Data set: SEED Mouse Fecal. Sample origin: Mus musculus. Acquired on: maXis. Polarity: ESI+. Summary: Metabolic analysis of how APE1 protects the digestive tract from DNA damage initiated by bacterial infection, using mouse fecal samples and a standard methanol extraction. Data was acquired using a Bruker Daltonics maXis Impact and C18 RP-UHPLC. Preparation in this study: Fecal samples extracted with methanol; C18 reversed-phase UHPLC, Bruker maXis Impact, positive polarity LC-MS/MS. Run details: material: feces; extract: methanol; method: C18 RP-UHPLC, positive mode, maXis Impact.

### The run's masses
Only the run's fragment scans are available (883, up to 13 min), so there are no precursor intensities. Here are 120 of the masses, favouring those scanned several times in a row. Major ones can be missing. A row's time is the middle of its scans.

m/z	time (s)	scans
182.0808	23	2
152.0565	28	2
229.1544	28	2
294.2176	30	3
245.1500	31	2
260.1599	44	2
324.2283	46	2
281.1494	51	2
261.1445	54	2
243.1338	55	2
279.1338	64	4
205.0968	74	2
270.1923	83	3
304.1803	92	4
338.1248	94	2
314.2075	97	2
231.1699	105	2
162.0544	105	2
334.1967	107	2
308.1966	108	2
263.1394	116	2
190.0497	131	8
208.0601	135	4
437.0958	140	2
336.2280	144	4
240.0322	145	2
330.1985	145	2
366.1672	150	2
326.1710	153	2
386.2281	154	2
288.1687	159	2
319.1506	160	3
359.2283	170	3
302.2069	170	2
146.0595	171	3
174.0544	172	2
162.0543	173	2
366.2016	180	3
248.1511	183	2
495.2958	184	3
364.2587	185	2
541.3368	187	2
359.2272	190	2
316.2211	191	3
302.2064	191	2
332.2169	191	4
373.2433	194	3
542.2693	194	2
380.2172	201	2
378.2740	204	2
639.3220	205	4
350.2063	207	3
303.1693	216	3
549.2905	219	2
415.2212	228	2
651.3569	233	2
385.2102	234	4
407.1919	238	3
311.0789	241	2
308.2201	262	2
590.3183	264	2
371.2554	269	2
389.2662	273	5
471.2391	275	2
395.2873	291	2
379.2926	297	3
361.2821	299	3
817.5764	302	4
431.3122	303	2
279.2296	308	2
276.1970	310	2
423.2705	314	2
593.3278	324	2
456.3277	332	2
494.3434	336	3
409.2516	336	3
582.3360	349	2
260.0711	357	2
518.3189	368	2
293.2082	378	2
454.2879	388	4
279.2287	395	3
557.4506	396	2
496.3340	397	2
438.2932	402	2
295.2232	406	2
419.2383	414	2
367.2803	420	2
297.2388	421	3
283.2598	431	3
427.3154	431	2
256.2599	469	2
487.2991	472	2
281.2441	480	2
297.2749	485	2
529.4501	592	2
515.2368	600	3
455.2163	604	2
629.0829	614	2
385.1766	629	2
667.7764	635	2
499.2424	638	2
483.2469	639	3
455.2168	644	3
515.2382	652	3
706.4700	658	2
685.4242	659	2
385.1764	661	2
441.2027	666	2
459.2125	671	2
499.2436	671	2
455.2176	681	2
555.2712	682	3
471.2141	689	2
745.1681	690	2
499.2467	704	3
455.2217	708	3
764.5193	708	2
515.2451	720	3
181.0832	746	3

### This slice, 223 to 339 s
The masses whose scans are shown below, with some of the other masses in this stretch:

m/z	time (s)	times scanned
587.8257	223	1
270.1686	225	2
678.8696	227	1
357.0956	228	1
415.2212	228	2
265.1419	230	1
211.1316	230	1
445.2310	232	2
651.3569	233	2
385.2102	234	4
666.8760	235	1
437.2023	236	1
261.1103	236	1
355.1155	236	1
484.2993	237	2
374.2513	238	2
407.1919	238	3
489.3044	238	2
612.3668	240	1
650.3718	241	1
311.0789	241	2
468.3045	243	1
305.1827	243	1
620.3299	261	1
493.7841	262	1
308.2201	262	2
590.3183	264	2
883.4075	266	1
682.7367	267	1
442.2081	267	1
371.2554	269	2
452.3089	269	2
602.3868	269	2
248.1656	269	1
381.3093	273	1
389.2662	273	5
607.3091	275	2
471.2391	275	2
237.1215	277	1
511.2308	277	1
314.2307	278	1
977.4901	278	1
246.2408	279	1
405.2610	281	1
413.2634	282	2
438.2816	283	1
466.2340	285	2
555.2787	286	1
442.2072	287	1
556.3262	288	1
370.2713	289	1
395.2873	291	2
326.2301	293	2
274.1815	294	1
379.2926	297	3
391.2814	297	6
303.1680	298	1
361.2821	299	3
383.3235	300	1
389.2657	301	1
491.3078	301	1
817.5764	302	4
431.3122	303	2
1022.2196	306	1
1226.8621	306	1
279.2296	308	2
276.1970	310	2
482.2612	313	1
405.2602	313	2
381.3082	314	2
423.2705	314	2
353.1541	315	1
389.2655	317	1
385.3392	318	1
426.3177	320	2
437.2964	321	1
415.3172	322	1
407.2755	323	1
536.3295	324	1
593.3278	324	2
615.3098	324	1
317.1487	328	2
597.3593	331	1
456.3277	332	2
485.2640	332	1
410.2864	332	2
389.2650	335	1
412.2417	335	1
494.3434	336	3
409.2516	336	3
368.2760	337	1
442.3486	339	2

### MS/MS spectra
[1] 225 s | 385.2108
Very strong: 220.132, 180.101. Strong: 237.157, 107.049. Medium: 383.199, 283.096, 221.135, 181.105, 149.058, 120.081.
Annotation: Composition C22H29N2O4+; not identified further. This scan alone may not settle the call.

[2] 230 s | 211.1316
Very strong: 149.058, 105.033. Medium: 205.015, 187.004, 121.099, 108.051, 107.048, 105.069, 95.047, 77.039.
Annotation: C12H19O3+; most likely C12H18O3 as [M+H]+. No structure assigned.

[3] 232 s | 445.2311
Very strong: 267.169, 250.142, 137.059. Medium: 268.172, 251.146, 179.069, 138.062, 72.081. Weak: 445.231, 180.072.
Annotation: Tentatively JBIR-94, COc1cc(CCC(=O)NCCCCNC(=O)CCc2ccc(O)c(OC)c2)ccc1O (C24H32N2O6, [M+H]+). Class: Phenols.
Candidates for C24H32N2O6 [M+H]+, with the chance of each: JBIR-94, COc1cc(CCC(=O)NCCCCNC(=O)CCc2ccc(O)c(OC)c2)ccc1O, p=0.69 | none of these, p=0.31

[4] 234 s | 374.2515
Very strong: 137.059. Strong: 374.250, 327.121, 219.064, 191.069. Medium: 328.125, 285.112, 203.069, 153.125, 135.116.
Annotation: Ion formula probably C19H36NO6+. This scan alone may not settle the call.

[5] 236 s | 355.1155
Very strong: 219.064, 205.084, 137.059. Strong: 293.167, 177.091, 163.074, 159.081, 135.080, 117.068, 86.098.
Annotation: Ranked ion formulas (unconfirmed): C15H19N2O8+, score 0.15.

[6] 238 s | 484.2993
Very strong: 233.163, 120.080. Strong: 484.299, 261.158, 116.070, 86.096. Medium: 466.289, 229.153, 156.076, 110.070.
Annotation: Ranked ion formulas (unconfirmed): C24H42N3O7+, score 0.44. Small ions: 116.070 C5H10NO2+, 86.096 C5H12N+.

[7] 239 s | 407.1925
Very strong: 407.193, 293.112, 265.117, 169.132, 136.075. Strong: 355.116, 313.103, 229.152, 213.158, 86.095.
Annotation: C22H28N2NaO4+; most likely C22H28N2O4 as [M+Na]+. No structure assigned. This ion alone may not settle the call.

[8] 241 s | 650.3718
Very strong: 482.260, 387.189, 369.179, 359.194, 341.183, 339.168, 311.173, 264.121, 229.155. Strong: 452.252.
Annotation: Ranked ion formulas (unconfirmed): C31H56NO13+, score 0.22.

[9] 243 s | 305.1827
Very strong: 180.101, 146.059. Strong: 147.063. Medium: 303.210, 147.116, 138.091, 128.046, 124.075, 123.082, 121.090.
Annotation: Ranked ion formulas (unconfirmed): C17H25N2O3+, score 0.11. Small ions: 123.082 C8H11O+.

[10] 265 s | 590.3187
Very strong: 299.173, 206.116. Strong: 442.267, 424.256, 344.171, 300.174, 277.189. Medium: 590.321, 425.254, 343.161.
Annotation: C34H44N3O6+; most likely C34H43N3O6 as [M+H]+. No structure assigned. This scan alone may not settle the call.
Candidates for C34H43N3O6 [M+H]+, with the chance of each: O=C(CCc1ccc(O)cc1)NCCCCN(CCCNC(=O)CCc1ccc(O)cc1)C(=O)CCc1ccc(O)cc1 (in silico), p=0.16 | none of these, p=0.84

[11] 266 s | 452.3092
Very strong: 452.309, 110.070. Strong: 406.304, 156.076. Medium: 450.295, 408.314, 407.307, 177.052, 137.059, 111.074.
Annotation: C24H42N3O5+; most likely C24H41N3O5 as [M+H]+. No structure assigned. Class: Carboxylic acids and derivatives.
Candidates for C24H41N3O5 [M+H]+, with the chance of each: O=C(O)CCCCCCCCCCCCCCCCC(=O)NC(Cc1cnc[nH]1)C(=O)O (in silico), p=0.12 | O=C(CCCCCCCC1OC1CCCCCCCCO)NC(Cc1cnc[nH]1)C(=O)O (in silico), p=0.04 | none of these, p=0.84

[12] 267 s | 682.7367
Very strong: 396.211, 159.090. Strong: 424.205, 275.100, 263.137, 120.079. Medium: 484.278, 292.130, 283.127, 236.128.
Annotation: Not annotated.

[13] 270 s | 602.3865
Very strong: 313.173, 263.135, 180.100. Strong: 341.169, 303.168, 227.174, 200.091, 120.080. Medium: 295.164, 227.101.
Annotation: C32H52N5O6+; most likely C32H51N5O6 as [M+H]+. No structure assigned. Class: Polypeptides.

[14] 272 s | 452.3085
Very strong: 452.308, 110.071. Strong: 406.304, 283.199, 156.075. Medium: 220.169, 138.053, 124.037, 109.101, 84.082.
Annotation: Ion formula probably C24H42N3O5+.
Candidates for C24H41N3O5 [M+H]+, with the chance of each: O=C(O)CCCCCCCCCCCCCCCCC(=O)NC(Cc1cnc[nH]1)C(=O)O (in silico), p=0.11 | none of these, p=0.89

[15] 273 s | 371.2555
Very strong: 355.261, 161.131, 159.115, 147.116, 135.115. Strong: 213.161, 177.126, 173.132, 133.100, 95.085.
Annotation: Composition C24H35O3+; not identified further. Class: Steroids and steroid derivatives.

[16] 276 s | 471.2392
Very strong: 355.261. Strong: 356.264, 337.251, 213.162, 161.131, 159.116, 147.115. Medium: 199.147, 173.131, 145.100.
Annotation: Ion formula probably C24H39O7S+. Class: Steroids and steroid derivatives.

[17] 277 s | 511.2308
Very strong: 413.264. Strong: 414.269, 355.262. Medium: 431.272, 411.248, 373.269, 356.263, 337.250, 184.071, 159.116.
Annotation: C24H40NaO8S+; most likely C24H40O8S as [M+Na]+. No structure assigned. Class: Steroids and steroid derivatives.

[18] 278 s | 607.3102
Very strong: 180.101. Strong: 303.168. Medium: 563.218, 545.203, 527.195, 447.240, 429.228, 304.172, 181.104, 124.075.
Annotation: C33H43N4O7+; most likely C33H42N4O7 as [M+H]+. No structure assigned. Class: Tetrapyrroles and derivatives.

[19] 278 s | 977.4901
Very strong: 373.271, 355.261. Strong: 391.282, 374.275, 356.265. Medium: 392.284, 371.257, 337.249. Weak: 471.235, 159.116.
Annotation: Composition C48H81O16S2+; not identified further. Class: Steroids and steroid derivatives.
Candidates for C24H40O8S [2M+H]+, with the chance of each: Cholic acid 3-sulfate, CC(CCC(=O)O)C1CCC2C3C(O)CC4CC(OS(=O)(=O)O)CCC4(C)C3CC(O)C12C, p=0.13 | none of these, p=0.87

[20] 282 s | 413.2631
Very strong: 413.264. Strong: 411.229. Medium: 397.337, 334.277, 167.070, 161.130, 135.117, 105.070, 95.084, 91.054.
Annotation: No annotation.

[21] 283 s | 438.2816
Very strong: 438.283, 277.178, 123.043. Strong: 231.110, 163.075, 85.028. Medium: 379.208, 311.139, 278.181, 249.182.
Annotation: acylcarnitine; CAR 17:4;O2; C24H39NO6; [M+H]+.

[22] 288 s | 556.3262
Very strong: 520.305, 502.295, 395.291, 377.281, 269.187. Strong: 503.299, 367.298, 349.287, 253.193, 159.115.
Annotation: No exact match. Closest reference: a known compound, CC(C=CC(=O)NCCS(=O)(=O)O)C1CCC2C3C(O)C(O)C4CC(O)CCC4(C)C3CCC12C ([M+H]+ 514.2833), shifted by +42.0470 (+C3H6). Ion C29H50NO7S+, neutral C29H49NO7S. The formula is firmer than the structure.

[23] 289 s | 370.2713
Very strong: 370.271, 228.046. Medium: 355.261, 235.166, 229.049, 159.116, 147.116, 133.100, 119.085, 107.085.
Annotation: Ion formula probably C24H36NO2+. This ion alone may not settle the call.

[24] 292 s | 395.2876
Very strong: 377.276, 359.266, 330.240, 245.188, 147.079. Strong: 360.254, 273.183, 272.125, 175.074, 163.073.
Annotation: C22H39N2O4+; most likely C22H38N2O4 as [M+H]+. No structure assigned. This scan alone may not settle the call.

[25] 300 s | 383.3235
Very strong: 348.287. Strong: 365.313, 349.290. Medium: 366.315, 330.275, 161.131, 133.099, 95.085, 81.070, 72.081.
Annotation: C22H43N2O3+; most likely C22H42N2O3 as [M+H]+. No structure assigned.

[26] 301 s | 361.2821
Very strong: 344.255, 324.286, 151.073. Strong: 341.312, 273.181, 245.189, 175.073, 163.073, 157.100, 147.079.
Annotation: Composition C22H37N2O2+; not identified further.

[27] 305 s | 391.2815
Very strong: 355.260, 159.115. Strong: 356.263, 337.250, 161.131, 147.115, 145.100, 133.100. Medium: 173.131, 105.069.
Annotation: Composition C24H39O4+; not identified further. Class: Steroids and steroid derivatives. This scan alone may not settle the call.

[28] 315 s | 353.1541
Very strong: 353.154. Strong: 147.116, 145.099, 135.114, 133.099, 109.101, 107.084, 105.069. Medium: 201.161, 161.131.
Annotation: No annotation.

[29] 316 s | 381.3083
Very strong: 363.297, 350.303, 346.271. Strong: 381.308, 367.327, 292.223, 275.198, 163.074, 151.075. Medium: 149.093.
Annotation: Composition C22H41N2O3+; not identified further. This scan alone may not settle the call.

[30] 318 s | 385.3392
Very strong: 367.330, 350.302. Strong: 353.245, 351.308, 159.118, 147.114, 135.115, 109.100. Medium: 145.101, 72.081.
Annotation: Ion formula probably C22H45N2O3+.

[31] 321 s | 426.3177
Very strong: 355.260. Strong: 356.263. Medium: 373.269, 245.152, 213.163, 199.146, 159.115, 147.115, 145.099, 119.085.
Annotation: Level 3: C24H40O5 | [M+NH4]+ | cholic acid or isomer | OC1CC2CC(O)CCC2(C)C2CC(O)C3(C)C(C(C)CCC(=O)O)CCC3C12. (Lipids and lipid-like molecules / Steroids and steroid derivatives)

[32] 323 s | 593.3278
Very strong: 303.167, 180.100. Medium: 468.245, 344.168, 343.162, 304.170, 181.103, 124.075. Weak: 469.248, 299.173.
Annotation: Tentatively Urobilinogen, CCC1=C(C)C(Cc2[nH]c(Cc3[nH]c(CC4NC(=O)C(C)=C4CC)c(C)c3CCC(=O)O)c(CCC(=O)O)c2C)NC1=O (C33H44N4O6, [M+H]+). Class: Tetrapyrroles and derivatives. This scan alone may not settle the call.
Candidates for C33H44N4O6 [M+H]+, with the chance of each: Urobilinogen, CCC1=C(C)C(Cc2[nH]c(Cc3[nH]c(CC4NC(=O)C(C)=C4CC)c(C)c3CCC(=O)O)c(CCC(=O)O)c2C)NC1=O, p=0.58 | CCC1=C(C)C(Cc2[nH]c(Cc3[nH]c(CC4NC(=O)C(CC)=C4C)c(C)c3CCC(=O)O)c(CCC(=O)O)c2C)NC1=O, p=0.05 | none of these, p=0.37

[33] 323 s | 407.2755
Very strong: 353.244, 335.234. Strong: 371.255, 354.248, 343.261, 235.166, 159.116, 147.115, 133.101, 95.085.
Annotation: Ion formula probably C24H39O5+. Class: Steroids and steroid derivatives.

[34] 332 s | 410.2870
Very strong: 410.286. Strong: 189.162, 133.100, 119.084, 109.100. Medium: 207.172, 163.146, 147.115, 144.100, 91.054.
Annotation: C23H40NO5+; most likely C23H39NO5 as [M+H]+. No structure assigned.

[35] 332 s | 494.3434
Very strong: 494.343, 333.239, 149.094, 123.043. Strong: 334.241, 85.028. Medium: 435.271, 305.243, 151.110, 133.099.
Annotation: Level 3: CAR 21:4;O2 | C28H47NO6 | [M+H]+. Only the carbons, unsaturation and extra oxygens of the chain are known.

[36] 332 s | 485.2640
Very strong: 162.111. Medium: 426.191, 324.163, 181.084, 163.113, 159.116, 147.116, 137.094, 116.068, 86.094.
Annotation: Mass differences fit C3H9N to 426.191. Small ions: 86.094 C5H12N+.

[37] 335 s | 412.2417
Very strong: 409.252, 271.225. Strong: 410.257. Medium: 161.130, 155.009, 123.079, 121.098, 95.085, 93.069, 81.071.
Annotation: Ion formula probably C18H39NO7P+. This scan alone may not settle the call.

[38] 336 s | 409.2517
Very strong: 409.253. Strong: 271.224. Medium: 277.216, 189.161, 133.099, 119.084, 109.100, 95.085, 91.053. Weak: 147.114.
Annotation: Ion formula probably C23H37O6+. This scan alone may not settle the call.

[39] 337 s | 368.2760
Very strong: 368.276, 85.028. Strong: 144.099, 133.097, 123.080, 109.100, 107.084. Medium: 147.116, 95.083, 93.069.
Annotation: Composition C21H38NO4+; not identified further. Class: Fatty Acyls.

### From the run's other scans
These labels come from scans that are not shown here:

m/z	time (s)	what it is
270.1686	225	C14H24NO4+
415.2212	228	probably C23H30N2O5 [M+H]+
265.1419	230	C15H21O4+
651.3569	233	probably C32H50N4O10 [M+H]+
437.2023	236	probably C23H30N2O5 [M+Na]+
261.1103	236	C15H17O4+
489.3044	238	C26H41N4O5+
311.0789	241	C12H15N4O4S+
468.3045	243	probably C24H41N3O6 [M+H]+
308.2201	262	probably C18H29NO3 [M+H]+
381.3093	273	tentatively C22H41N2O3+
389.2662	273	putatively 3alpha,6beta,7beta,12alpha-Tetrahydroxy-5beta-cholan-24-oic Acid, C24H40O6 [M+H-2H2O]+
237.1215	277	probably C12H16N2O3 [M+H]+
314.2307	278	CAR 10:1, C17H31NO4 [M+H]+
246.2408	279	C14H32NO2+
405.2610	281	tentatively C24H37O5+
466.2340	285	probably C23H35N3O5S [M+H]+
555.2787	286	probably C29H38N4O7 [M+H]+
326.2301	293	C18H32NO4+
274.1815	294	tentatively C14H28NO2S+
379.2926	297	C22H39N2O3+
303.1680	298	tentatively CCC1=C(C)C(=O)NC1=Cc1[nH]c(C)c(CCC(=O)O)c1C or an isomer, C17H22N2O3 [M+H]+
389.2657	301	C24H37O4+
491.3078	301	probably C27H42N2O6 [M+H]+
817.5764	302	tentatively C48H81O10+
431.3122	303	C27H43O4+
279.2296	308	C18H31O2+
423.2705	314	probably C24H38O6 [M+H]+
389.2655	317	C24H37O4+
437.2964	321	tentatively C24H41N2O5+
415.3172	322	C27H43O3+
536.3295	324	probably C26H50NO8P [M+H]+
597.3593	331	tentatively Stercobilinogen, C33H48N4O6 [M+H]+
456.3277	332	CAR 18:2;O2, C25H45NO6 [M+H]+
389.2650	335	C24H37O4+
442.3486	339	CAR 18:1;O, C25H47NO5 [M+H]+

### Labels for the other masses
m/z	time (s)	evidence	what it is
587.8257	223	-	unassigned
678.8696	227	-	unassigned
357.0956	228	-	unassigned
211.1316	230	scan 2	probably C12H18O3 [M+H]+
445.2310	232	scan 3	tentatively JBIR-94, C24H32N2O6 [M+H]+
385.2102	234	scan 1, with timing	probably [M+H]+ of the molecule that gives 407.1919 (C22H28N2O4)
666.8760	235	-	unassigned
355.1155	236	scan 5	unassigned
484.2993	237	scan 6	unassigned
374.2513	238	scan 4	tentatively C19H36NO6+
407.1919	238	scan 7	probably C22H28N2O4 [M+Na]+
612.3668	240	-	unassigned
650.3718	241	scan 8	unassigned
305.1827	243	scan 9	unassigned
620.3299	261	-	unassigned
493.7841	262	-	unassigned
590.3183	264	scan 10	probably C34H43N3O6 [M+H]+
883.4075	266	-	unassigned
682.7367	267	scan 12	unassigned
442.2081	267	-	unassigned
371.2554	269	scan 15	C24H35O3+
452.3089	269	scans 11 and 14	probably C24H41N3O5 [M+H]+
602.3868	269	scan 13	probably C32H51N5O6 [M+H]+
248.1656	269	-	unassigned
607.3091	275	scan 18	probably C33H42N4O7 [M+H]+
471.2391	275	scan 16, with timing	probably [M+H-H2O]+ of the molecule that gives 511.2308 (C24H40O8S)
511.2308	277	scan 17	probably C24H40O8S [M+Na]+
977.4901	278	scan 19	C48H81O16S2+
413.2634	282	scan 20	unassigned
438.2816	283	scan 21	CAR 17:4;O2, C24H39NO6 [M+H]+
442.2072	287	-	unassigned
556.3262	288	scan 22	probably C29H49NO7S [M+H]+
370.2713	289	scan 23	tentatively C24H36NO2+
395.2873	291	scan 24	probably C22H38N2O4 [M+H]+
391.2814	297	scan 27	probably C24H39O4+
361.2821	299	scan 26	C22H37N2O2+
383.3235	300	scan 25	probably C22H42N2O3 [M+H]+
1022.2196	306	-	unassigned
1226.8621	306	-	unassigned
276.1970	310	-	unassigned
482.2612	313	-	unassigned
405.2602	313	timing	probably [M+H-H2O]+ of the molecule that gives 423.2705 (C24H38O6)
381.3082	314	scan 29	probably C22H41N2O3+
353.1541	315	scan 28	unassigned
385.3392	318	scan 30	tentatively C22H45N2O3+
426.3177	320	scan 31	tentatively cholic acid or an isomer, C24H40O5 [M+NH4]+
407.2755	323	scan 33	tentatively C24H39O5+
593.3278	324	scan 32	tentatively Urobilinogen, C33H44N4O6 [M+H]+
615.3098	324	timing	probably [M+Na]+ of the molecule that gives 593.3278 (tentatively Urobilinogen)
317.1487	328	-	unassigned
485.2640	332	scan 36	unassigned
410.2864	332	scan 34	probably C23H39NO5 [M+H]+
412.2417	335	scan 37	tentatively C18H39NO7P+
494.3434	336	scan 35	CAR 21:4;O2, C28H47NO6 [M+H]+
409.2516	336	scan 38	tentatively C23H37O6+
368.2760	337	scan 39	C21H38NO4+

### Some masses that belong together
- At 238 s, 2 masses probably come from one molecule, C22H28N2O4: 407.1919 [M+Na]+ and 385.2102 [M+H]+.
- At 277 s, 2 masses probably come from one molecule, C24H40O8S: 511.2308 [M+Na]+ and 471.2391 [M+H-H2O]+.
- At 314 s, 2 masses probably come from one molecule, C24H38O6: 423.2705 [M+H]+ and 405.2602 [M+H-H2O]+.
- At 324 s, 2 masses probably come from one molecule, tentatively Urobilinogen (C33H44N4O6): 593.3278 [M+H]+ and 615.3098 [M+Na]+.